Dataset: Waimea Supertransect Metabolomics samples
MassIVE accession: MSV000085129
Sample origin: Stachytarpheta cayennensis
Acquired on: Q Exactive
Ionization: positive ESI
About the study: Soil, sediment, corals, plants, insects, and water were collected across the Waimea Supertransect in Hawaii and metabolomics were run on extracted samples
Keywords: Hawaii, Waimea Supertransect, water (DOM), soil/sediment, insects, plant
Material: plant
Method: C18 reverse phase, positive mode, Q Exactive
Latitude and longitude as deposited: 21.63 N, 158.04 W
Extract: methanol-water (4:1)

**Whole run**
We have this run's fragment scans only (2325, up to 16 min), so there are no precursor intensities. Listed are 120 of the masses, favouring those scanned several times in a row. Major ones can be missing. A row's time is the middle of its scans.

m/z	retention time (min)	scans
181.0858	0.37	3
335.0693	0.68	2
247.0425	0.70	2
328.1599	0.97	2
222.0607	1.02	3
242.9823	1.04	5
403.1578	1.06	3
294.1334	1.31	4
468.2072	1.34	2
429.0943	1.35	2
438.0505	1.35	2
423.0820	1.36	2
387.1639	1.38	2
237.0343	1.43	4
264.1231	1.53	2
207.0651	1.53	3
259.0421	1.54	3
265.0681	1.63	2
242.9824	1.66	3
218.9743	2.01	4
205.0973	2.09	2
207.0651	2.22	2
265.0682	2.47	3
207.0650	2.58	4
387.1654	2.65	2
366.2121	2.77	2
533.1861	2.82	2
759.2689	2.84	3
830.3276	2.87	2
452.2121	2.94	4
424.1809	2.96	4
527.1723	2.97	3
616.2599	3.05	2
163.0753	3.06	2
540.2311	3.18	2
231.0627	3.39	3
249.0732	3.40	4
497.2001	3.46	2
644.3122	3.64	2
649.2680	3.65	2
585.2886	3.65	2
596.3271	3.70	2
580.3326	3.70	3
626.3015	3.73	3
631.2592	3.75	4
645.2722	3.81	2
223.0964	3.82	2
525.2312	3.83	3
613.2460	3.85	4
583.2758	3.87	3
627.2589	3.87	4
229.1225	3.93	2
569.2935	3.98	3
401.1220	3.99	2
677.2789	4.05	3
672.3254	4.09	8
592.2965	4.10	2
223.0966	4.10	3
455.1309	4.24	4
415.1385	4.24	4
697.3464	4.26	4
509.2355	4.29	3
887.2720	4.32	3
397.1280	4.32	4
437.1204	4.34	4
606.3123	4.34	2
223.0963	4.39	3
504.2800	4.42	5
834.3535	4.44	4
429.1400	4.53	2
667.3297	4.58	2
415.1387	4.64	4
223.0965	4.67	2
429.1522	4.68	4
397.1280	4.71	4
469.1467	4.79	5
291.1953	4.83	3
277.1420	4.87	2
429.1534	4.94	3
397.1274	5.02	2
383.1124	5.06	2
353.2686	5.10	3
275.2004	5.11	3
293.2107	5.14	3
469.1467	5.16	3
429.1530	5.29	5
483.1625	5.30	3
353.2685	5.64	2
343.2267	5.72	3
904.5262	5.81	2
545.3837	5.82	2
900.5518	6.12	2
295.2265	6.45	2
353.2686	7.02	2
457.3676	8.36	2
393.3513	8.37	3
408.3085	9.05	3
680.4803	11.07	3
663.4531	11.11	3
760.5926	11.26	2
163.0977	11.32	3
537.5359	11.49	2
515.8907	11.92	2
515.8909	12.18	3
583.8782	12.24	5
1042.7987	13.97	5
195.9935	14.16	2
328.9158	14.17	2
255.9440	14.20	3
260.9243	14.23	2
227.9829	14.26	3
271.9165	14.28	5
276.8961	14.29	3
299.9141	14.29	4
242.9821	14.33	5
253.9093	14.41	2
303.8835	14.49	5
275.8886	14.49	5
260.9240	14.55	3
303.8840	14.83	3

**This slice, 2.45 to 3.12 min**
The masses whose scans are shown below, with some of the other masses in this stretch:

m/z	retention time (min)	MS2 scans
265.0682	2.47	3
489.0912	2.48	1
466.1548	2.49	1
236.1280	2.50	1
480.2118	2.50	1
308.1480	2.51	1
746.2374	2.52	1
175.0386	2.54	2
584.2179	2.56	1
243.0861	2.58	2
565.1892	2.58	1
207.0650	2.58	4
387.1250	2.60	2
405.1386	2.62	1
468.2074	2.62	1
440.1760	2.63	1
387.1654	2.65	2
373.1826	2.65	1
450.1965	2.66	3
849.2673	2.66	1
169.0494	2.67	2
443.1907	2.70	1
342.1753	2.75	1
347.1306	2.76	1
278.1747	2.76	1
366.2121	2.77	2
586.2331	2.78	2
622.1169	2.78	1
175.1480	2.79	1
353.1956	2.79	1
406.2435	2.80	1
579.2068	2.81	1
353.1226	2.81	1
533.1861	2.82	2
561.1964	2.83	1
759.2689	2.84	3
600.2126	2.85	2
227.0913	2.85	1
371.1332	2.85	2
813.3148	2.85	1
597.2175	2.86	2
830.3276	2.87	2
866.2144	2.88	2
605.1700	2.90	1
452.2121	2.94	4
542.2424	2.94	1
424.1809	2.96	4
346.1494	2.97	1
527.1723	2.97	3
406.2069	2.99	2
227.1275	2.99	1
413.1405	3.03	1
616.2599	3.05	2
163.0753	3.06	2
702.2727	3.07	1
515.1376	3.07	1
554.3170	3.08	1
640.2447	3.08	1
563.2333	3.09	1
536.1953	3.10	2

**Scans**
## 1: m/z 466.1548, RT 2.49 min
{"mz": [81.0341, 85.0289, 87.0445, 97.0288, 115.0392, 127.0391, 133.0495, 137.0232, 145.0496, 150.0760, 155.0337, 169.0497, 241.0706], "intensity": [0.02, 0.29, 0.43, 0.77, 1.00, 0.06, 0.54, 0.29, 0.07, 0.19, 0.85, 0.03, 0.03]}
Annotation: The ion is C18H28NO13+.
Peak formulas, by exact mass:
- 155.0337 = C7H7O4+
- 150.0760 = C5H12NO4+
- 145.0496 = C6H9O4+
- 137.0232 = C7H5O3+
- 133.0495 = C5H9O4+
- 127.0391 = C6H7O3+
- 115.0392 = C5H7O3+
- 97.0288 = C5H5O2+
- 87.0445 = C4H7O2+
- 85.0289 = C4H5O2+

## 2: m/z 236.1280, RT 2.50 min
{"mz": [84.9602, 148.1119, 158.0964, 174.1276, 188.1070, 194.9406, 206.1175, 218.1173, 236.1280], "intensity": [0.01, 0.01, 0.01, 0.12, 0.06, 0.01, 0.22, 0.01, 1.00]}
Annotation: C13H18NO3+; most likely C13H17NO3 as [M+H]+. No structure assigned.
Peak formulas, by exact mass:
- 236.1280 = precursor
- 218.1173 = C13H16NO2+ (loss of H2O)
- 206.1175 = C12H16NO2+ (loss of CH2O)
- 188.1070 = C12H14NO+ (loss of CH4O2)
- 174.1276 = C12H16N+ (loss of CH2O3)

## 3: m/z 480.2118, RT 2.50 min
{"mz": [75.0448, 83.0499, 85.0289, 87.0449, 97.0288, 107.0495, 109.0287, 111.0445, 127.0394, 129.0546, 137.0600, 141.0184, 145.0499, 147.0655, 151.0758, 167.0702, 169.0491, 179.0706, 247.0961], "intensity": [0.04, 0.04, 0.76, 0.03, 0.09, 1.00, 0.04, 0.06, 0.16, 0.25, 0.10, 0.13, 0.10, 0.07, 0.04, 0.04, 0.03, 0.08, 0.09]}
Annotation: By mass alone: 147.0655 C6H11O4+, 145.0499 C6H9O4+, 141.0184 C6H5O4+, 137.0600 C8H9O2+, 129.0546 C6H9O3+, 127.0394 C6H7O3+, 111.0445 C6H7O2+, 107.0495 C7H7O+, 97.0288 C5H5O2+, 85.0289 C4H5O2+.

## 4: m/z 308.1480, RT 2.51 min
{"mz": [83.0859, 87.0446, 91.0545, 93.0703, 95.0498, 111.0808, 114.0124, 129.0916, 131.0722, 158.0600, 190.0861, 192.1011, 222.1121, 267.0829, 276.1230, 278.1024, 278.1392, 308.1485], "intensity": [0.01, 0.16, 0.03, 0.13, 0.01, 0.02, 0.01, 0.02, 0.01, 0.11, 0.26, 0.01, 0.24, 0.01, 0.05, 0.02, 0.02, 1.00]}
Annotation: The ion is C16H22NO5+.
Peak formulas, by exact mass:
- 308.1485 = precursor
- 278.1392 = C15H20NO4+ (loss of CH2O)
- 278.1024 = C14H16NO5+ (loss of C2H6)
- 276.1230 = C15H18NO4+ (loss of CH4O)
- 222.1121 = C12H16NO3+ (loss of C4H6O2)
- 192.1011 = C11H14NO2+
- 190.0861 = C11H12NO2+
- 158.0600 = C10H8NO+
- 129.0916 = C7H13O2+
- 111.0808 = C7H11O+
- 93.0703 = C7H9+
- 91.0545 = C7H7+
- 87.0446 = C4H7O2+
- 83.0859 = C6H11+

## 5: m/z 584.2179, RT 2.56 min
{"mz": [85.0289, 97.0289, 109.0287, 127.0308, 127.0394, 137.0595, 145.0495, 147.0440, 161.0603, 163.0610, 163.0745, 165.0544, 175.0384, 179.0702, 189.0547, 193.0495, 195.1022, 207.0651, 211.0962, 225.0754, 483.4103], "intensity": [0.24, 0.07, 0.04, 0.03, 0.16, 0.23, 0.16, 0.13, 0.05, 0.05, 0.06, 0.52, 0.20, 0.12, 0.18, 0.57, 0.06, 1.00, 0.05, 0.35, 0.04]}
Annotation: The ion is C23H38NO16+. Class: Prenol lipids.
Peak formulas, by exact mass:
- 225.0754 = C11H13O5+
- 211.0962 = C11H15O4+
- 207.0651 = C11H11O4+
- 195.1022 = C11H15O3+
- 193.0495 = C10H9O4+
- 189.0547 = C11H9O3+
- 179.0702 = C10H11O3+
- 175.0384 = C10H7O3+
- 165.0544 = C9H9O3+
- 163.0610 = C6H11O5+
- 161.0603 = C10H9O2+
- 147.0440 = C9H7O2+
- 145.0495 = C6H9O4+
- 137.0595 = C8H9O2+
- 127.0394 = C6H7O3+
- 97.0289 = C5H5O2+
- 85.0289 = C4H5O2+

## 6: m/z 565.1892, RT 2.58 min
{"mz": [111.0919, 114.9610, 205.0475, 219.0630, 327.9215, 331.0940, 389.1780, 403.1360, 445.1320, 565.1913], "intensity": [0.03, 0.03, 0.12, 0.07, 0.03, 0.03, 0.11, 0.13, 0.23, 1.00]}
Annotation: Neutral losses: C6H10O5 to 403.1360. By mass alone: 111.0919 C6H11N2+.

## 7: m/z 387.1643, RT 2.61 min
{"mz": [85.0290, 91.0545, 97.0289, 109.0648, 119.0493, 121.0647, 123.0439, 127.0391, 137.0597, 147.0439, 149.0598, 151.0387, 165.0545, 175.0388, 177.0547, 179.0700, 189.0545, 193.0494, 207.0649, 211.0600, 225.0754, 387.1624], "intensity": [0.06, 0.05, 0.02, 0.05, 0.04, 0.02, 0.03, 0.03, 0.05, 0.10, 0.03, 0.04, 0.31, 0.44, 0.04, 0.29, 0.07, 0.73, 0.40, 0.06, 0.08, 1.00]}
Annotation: Candidate ion formulas, none certain: C18H27O9+, score 0.89. Top candidate: [M+H]+ of C18H26O9. Assuming C18H27O9+: fragments: 225.0754 C11H13O5+, 211.0600 C10H11O5+, 207.0649 C11H11O4+, 193.0494 C10H9O4+, 189.0545 C11H9O3+, 179.0700 C10H11O3+, 177.0547 C10H9O3+, 175.0388 C10H7O3+, 165.0545 C9H9O3+, 151.0387 C8H7O3+, 149.0598 C9H9O2+, 147.0439 C9H7O2+, 137.0597 C8H9O2+, 127.0391 C6H7O3+, 123.0439 C7H7O2+, 119.0493 C8H7O+, 109.0648 C7H9O+, 91.0545 C7H7+, 85.0290 C4H5O2+.

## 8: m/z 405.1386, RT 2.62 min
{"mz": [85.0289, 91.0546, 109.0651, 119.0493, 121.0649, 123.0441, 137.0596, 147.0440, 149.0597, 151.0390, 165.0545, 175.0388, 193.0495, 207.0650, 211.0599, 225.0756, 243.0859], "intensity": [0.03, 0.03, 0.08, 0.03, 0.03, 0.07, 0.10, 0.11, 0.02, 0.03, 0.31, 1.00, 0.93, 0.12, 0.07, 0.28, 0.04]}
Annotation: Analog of 6beta-hydroxyloganin (COC(=O)C1=COC(OC2OC(CO)C(O)C(O)C2O)C2C(C)C(O)C(O)C12); mass difference -2.0157, -H2. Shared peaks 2, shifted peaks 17. Ion C17H25O11+, neutral C17H24O11. Treat the relationship as a lead only.
Peak formulas, by exact mass:
- 243.0859 = C11H15O6+
- 225.0756 = C11H13O5+
- 211.0599 = C10H11O5+
- 207.0650 = C11H11O4+
- 193.0495 = C10H9O4+
- 175.0388 = C10H7O3+
- 165.0545 = C9H9O3+
- 151.0390 = C8H7O3+
- 149.0597 = C9H9O2+
- 147.0440 = C9H7O2+
- 137.0596 = C8H9O2+
- 123.0441 = C7H7O2+
- 121.0649 = C8H9O+
- 119.0493 = C8H7O+
- 109.0651 = C7H9O+
- 91.0546 = C7H7+
- 85.0289 = C4H5O2+

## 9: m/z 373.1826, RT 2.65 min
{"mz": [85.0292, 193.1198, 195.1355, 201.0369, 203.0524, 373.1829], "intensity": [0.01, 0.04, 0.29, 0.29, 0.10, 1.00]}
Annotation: C16H30NaO8+; most likely C16H30O8 as [M+Na]+. No structure assigned. Class: Fatty Acyls.
Peak formulas, by exact mass:
- 373.1829 = precursor
- 203.0524 = C6H12NaO6+
- 201.0369 = C6H10NaO6+
- 195.1355 = C10H20NaO2+
- 193.1198 = C10H18NaO2+

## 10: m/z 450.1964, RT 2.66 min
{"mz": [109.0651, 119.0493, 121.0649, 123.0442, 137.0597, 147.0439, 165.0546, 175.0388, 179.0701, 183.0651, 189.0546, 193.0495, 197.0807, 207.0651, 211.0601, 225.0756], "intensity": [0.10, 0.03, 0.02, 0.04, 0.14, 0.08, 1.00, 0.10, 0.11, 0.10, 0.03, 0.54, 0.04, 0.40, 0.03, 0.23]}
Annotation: C19H32NO11+; most likely C19H28O11 as [M+NH4]+. No structure assigned.
Possible structures for C19H28O11 [M+NH4]+ (probability):
- CCOC1C=C(CO)C2C(OC3OC(CO)C(O)C(O)C3O)OC=C(C(=O)OC)C12 (0.16)
- CCOC1C=C(C)C2C(OC3OC(CO)C(O)C(O)C3O)OC=C(C(=O)OC)C12O (0.11)
- CCOC1C2C(C(=O)OC)=COC(OC3OC(CO)C(O)C(O)C3O)C2C2(C)OC12 (in silico) (0.06)
- CC=C1C(OC2OC(CO)C(O)C(O)C2O)OC=C(C(=O)OC)C1CC(=O)OCC (0.06)
- other (0.61)
Peak formulas, by exact mass:
- 225.0756 = C11H13O5+
- 207.0651 = C11H11O4+
- 193.0495 = C10H9O4+
- 183.0651 = C9H11O4+
- 179.0701 = C10H11O3+
- 175.0388 = C10H7O3+
- 165.0546 = C9H9O3+
- 147.0439 = C9H7O2+
- 137.0597 = C8H9O2+
- 123.0442 = C7H7O2+
- 109.0651 = C7H9O+

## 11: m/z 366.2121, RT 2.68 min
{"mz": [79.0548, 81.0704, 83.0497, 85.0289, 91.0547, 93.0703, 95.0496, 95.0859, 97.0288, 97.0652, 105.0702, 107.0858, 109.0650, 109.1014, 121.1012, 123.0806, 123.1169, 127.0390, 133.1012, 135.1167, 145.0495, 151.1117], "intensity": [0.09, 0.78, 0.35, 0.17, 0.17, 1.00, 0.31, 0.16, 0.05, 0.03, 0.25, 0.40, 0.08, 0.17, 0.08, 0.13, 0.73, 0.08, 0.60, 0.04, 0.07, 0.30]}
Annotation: C16H32NO8+; most likely C16H28O8 as [M+NH4]+. No structure assigned.
Peak formulas, by exact mass:
- 151.1117 = C10H15O+
- 145.0495 = C6H9O4+
- 135.1167 = C10H15+
- 133.1012 = C10H13+
- 127.0390 = C6H7O3+
- 123.1169 = C9H15+
- 123.0806 = C8H11O+
- 121.1012 = C9H13+
- 109.1014 = C8H13+
- 109.0650 = C7H9O+
- 107.0858 = C8H11+
- 105.0702 = C8H9+
- 97.0288 = C5H5O2+
- 95.0859 = C7H11+
- 95.0496 = C6H7O+
- 93.0703 = C7H9+
- 91.0547 = C7H7+
- 85.0289 = C4H5O2+
- 83.0497 = C5H7O+
- 81.0704 = C6H9+
- 79.0548 = C6H7+

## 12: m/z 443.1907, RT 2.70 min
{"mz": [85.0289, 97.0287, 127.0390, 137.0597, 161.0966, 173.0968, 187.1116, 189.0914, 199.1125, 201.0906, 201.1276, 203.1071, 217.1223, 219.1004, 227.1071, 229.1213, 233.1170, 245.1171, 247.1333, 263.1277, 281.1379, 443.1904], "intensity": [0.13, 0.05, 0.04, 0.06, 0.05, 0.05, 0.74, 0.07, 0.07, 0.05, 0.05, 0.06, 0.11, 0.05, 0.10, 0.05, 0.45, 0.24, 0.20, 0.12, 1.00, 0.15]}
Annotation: Best ion formula, uncertain: C21H31O10+. This ion alone may not settle the call.
Peak formulas, by exact mass:
- 443.1904 = precursor
- 281.1379 = C15H21O5+
- 263.1277 = C15H19O4+
- 247.1333 = C15H19O3+
- 245.1171 = C15H17O3+
- 233.1170 = C14H17O3+
- 227.1071 = C15H15O2+
- 217.1223 = C14H17O2+
- 203.1071 = C13H15O2+
- 201.1276 = C14H17O+
- 201.0906 = C13H13O2+
- 199.1125 = C14H15O+
- 189.0914 = C12H13O2+
- 187.1116 = C13H15O+
- 173.0968 = C12H13O+
- 161.0966 = C11H13O+
- 137.0597 = C8H9O2+
- 127.0390 = C6H7O3+
- 97.0287 = C5H5O2+
- 85.0289 = C4H5O2+

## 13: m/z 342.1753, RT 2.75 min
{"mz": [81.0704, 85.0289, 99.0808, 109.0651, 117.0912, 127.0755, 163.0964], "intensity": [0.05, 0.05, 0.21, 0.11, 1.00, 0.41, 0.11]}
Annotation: C13H28NO9+; most likely C13H24O9 as [M+NH4]+. No structure assigned. Class: Fatty Acyls.
Peak formulas, by exact mass:
- 163.0964 = C7H15O4+
- 127.0755 = C7H11O2+
- 117.0912 = C6H13O2+
- 109.0651 = C7H9O+
- 99.0808 = C6H11O+
- 85.0289 = C4H5O2+
- 81.0704 = C6H9+

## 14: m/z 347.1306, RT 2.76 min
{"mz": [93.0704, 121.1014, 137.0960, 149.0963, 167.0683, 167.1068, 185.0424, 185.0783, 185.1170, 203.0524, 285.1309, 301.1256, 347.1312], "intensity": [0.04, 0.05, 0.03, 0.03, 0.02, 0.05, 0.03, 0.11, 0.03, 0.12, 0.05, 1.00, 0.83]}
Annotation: Appears at about the same time as scan 13, and the two masses fit one molecule, C13H24O9, as [M+NH4]+ there and [M+Na]+ here. So this ion is probably C13H24NaO9+.
Possible structures for C13H24O9 [M+Na]+ (probability):
- O=C(O)C(O)CCCCCOC1OC(CO)C(O)C(O)C1O (in silico) (0.11)
- other (0.89)
Peak formulas, by exact mass:
- 347.1312 = precursor
- 301.1256 = C12H22NaO7+ (loss of CH2O2)
- 285.1309 = C12H22NaO6+ (loss of CH2O3)
- 203.0524 = C6H12NaO6+
- 185.0783 = C7H14NaO4+
- 167.1068 = C10H15O2+
- 121.1014 = C9H13+

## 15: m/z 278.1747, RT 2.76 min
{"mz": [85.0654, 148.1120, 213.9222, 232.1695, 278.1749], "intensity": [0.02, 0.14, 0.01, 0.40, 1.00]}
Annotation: The ion is C16H24NO3+.
Peak formulas, by exact mass:
- 278.1749 = precursor
- 232.1695 = C15H22NO+ (loss of CH2O2)
- 148.1120 = C10H14N+

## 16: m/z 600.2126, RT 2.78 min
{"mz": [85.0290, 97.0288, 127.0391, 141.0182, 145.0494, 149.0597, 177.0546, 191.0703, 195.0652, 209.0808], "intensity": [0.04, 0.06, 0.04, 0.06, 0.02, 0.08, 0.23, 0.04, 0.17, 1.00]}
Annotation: The ion is C23H38NO17+. Class: Prenol lipids.
Peak formulas, by exact mass:
- 209.0808 = C11H13O4+
- 195.0652 = C10H11O4+
- 191.0703 = C11H11O3+
- 177.0546 = C10H9O3+
- 149.0597 = C9H9O2+
- 141.0182 = C6H5O4+
- 97.0288 = C5H5O2+

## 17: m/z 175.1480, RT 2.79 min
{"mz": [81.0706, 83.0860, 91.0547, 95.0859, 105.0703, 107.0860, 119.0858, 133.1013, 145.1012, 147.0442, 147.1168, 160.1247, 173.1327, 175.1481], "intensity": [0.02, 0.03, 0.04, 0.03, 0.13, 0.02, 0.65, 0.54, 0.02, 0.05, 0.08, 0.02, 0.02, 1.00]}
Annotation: The ion is C13H19+.
Possible structures for C13H20O [M+H-H2O]+ (probability):
- 2,5,5-trimethyl-1,3,6,7-tetrahydronaphthalen-2-ol, CC1(O)CC=C2C(=CCCC2(C)C)C1 (0.12)
- CC1=CC2=CC(O)CC(C)(C)C2CC1 (in silico) (0.03)
- other (0.85)
Peak formulas, by exact mass:
- 175.1481 = precursor
- 147.1168 = C11H15+ (loss of C2H4)
- 133.1013 = C10H13+ (loss of C3H6)
- 119.0858 = C9H11+ (loss of C4H8)
- 105.0703 = C8H9+ (loss of C5H10)
- 95.0859 = C7H11+ (loss of C6H8)
- 91.0547 = C7H7+ (loss of C6H12)

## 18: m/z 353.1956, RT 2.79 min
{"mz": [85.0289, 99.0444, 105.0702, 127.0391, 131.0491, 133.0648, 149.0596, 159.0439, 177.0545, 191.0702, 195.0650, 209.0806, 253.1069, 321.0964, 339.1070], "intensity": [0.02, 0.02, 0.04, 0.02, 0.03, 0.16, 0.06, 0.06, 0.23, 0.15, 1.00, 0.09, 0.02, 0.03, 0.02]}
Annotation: The ion is C19H29O6+.
Peak formulas, by exact mass:
- 209.0806 = C11H13O4+
- 195.0650 = C10H11O4+
- 191.0702 = C11H11O3+
- 177.0545 = C10H9O3+
- 159.0439 = C10H7O2+
- 149.0596 = C9H9O2+
- 133.0648 = C9H9O+
- 105.0702 = C8H9+

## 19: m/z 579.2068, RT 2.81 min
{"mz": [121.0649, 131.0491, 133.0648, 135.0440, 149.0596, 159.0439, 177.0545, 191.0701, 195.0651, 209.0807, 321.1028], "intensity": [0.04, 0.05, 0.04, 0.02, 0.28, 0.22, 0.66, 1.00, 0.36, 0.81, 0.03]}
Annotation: The ion is C28H35O13+. Class: Prenol lipids.
Peak formulas, by exact mass:
- 209.0807 = C11H13O4+
- 195.0651 = C10H11O4+
- 191.0701 = C11H11O3+
- 177.0545 = C10H9O3+
- 159.0439 = C10H7O2+
- 149.0596 = C9H9O2+
- 131.0491 = C9H7O+

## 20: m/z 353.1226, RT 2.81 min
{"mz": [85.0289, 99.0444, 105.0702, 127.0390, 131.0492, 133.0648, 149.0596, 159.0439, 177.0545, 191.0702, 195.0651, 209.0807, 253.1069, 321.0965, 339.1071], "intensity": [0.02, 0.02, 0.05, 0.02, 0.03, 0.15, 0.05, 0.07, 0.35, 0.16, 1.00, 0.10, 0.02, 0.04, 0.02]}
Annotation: The ion is C17H21O8+.
Peak formulas, by exact mass:
- 321.0965 = C16H17O7+ (loss of CH4O)
- 209.0807 = C11H13O4+
- 195.0651 = C10H11O4+
- 191.0702 = C11H11O3+
- 177.0545 = C10H9O3+
- 159.0439 = C10H7O2+
- 149.0596 = C9H9O2+
- 133.0648 = C9H9O+
- 105.0702 = C8H9+

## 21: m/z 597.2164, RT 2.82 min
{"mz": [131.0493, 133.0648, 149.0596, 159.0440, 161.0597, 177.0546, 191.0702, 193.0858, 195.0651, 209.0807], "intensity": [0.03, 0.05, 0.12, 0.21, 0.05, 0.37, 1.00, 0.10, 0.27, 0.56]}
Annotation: The ion is C28H37O14+. Class: Prenol lipids.
Peak formulas, by exact mass:
- 209.0807 = C11H13O4+
- 195.0651 = C10H11O4+
- 193.0858 = C11H13O3+
- 191.0702 = C11H11O3+
- 177.0546 = C10H9O3+
- 161.0597 = C10H9O2+
- 159.0440 = C10H7O2+
- 149.0596 = C9H9O2+
- 133.0648 = C9H9O+

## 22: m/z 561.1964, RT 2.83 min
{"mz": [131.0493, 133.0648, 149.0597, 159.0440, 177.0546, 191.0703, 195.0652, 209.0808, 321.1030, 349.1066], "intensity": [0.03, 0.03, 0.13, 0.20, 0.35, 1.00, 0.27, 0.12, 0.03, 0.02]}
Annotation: The ion is C28H33O12+. Class: Prenol lipids.
Peak formulas, by exact mass:
- 209.0808 = C11H13O4+
- 195.0652 = C10H11O4+
- 191.0703 = C11H11O3+
- 177.0546 = C10H9O3+
- 159.0440 = C10H7O2+
- 149.0597 = C9H9O2+

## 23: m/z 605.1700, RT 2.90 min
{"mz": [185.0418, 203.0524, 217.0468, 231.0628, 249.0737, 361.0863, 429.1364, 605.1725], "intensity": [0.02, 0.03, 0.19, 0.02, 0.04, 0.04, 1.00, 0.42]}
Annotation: C23H34NaO17+; most likely C23H34O17 as [M+Na]+. No structure assigned.
Peak formulas, by exact mass:
- 605.1725 = precursor
- 429.1364 = C17H26NaO11+
- 249.0737 = C11H14NaO5+
- 217.0468 = C10H10NaO4+

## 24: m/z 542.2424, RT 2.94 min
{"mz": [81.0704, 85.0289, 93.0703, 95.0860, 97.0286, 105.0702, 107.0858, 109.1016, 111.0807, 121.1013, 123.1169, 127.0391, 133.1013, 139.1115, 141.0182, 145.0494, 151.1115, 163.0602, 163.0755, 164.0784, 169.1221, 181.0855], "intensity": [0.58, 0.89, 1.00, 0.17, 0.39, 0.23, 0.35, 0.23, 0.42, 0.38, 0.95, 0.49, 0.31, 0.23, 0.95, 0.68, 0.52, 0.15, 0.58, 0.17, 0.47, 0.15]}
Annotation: C22H40NO14+; most likely C22H36O14 as [M+NH4]+. No structure assigned.
Peak formulas, by exact mass:
- 181.0855 = C10H13O3+
- 169.1221 = C10H17O2+
- 163.0755 = C10H11O2+
- 163.0602 = C6H11O5+
- 151.1115 = C10H15O+
- 145.0494 = C6H9O4+
- 141.0182 = C6H5O4+
- 139.1115 = C9H15O+
- 133.1013 = C10H13+
- 127.0391 = C6H7O3+
- 123.1169 = C9H15+
- 121.1013 = C9H13+
- 111.0807 = C7H11O+
- 109.1016 = C8H13+
- 107.0858 = C8H11+
- 105.0702 = C8H9+
- 97.0286 = C5H5O2+
- 95.0860 = C7H11+
- 93.0703 = C7H9+
- 85.0289 = C4H5O2+
- 81.0704 = C6H9+

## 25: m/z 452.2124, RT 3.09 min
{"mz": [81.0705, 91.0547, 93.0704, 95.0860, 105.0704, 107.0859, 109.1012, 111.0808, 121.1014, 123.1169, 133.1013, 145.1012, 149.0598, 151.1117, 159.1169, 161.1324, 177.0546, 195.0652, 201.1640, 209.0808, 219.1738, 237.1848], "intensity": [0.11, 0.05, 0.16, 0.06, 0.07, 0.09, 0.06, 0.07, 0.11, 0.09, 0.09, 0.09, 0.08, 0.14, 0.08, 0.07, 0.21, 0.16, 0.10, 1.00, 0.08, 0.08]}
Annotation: C19H34NO11+; most likely C19H30O11 as [M+NH4]+. No structure assigned.
Peak formulas, by exact mass:
- 237.1848 = C15H25O2+
- 219.1738 = C15H23O+
- 209.0808 = C11H13O4+
- 201.1640 = C15H21+
- 195.0652 = C10H11O4+
- 177.0546 = C10H9O3+
- 161.1324 = C12H17+
- 159.1169 = C12H15+
- 151.1117 = C10H15O+
- 149.0598 = C9H9O2+
- 145.1012 = C11H13+
- 133.1013 = C10H13+
- 123.1169 = C9H15+
- 121.1014 = C9H13+
- 111.0808 = C7H11O+
- 109.1012 = C8H13+
- 107.0859 = C8H11+
- 105.0704 = C8H9+
- 95.0860 = C7H11+
- 93.0704 = C7H9+
- 91.0547 = C7H7+
- 81.0705 = C6H9+

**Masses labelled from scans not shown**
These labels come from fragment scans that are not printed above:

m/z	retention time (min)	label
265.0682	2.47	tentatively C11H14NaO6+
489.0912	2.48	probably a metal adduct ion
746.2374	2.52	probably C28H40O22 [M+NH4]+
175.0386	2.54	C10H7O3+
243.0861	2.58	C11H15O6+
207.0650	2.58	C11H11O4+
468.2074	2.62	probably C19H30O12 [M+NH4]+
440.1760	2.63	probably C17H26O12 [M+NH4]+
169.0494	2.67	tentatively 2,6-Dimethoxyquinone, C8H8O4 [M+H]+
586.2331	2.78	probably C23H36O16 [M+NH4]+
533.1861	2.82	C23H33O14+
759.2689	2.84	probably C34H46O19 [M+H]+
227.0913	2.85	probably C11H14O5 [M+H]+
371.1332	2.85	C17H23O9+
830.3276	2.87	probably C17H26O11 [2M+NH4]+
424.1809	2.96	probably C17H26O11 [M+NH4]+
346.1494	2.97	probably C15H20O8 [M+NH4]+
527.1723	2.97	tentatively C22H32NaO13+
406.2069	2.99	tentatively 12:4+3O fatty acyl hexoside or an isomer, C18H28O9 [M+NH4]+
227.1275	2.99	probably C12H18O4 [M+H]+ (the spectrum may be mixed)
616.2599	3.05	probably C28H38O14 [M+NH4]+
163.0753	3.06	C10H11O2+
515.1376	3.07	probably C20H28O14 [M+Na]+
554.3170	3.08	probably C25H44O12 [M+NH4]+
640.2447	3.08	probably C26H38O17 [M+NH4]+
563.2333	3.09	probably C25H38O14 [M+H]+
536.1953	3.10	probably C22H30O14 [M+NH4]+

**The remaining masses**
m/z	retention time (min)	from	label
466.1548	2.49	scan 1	C18H28NO13+
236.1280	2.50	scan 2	probably C13H17NO3 [M+H]+
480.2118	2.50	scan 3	unlabelled
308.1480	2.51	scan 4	C16H22NO5+
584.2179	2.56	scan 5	C23H38NO16+
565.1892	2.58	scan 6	unlabelled
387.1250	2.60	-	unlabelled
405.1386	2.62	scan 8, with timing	probably [M+H-H2O]+ of the molecule that gives 440.1760 (C17H26O12)
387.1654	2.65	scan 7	unlabelled
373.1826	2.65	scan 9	probably C16H30O8 [M+Na]+
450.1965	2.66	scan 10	probably C19H28O11 [M+NH4]+
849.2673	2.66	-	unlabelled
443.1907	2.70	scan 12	tentatively C21H31O10+
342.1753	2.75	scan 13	probably C13H24O9 [M+NH4]+
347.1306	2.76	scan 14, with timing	probably [M+Na]+ of the molecule that gives 342.1753 (C13H24O9)
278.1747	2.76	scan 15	C16H24NO3+
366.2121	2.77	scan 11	probably C16H28O8 [M+NH4]+
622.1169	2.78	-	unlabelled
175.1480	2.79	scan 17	C13H19+
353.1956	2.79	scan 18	C19H29O6+
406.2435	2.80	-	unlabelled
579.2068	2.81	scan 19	C28H35O13+
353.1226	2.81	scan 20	C17H21O8+
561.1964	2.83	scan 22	C28H33O12+
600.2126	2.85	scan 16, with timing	probably [M+NH4]+ of the molecule that gives 605.1700 (C23H34O17)
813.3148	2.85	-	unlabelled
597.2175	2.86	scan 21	C28H37O14+
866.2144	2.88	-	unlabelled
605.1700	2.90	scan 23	probably C23H34O17 [M+Na]+
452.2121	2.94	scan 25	probably C19H30O11 [M+NH4]+
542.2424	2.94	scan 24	probably C22H36O14 [M+NH4]+
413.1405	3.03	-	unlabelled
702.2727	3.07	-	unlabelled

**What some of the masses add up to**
- At 2.63 min, 2 masses probably come from one molecule, C17H26O12: 440.1760 [M+NH4]+ and 405.1386 [M+H-H2O]+.
- At 2.75 min, 2 masses probably come from one molecule, C13H24O9: 342.1753 [M+NH4]+ and 347.1306 [M+Na]+.
- At 2.90 min, 2 masses probably come from one molecule, C23H34O17: 605.1700 [M+Na]+ and 600.2126 [M+NH4]+.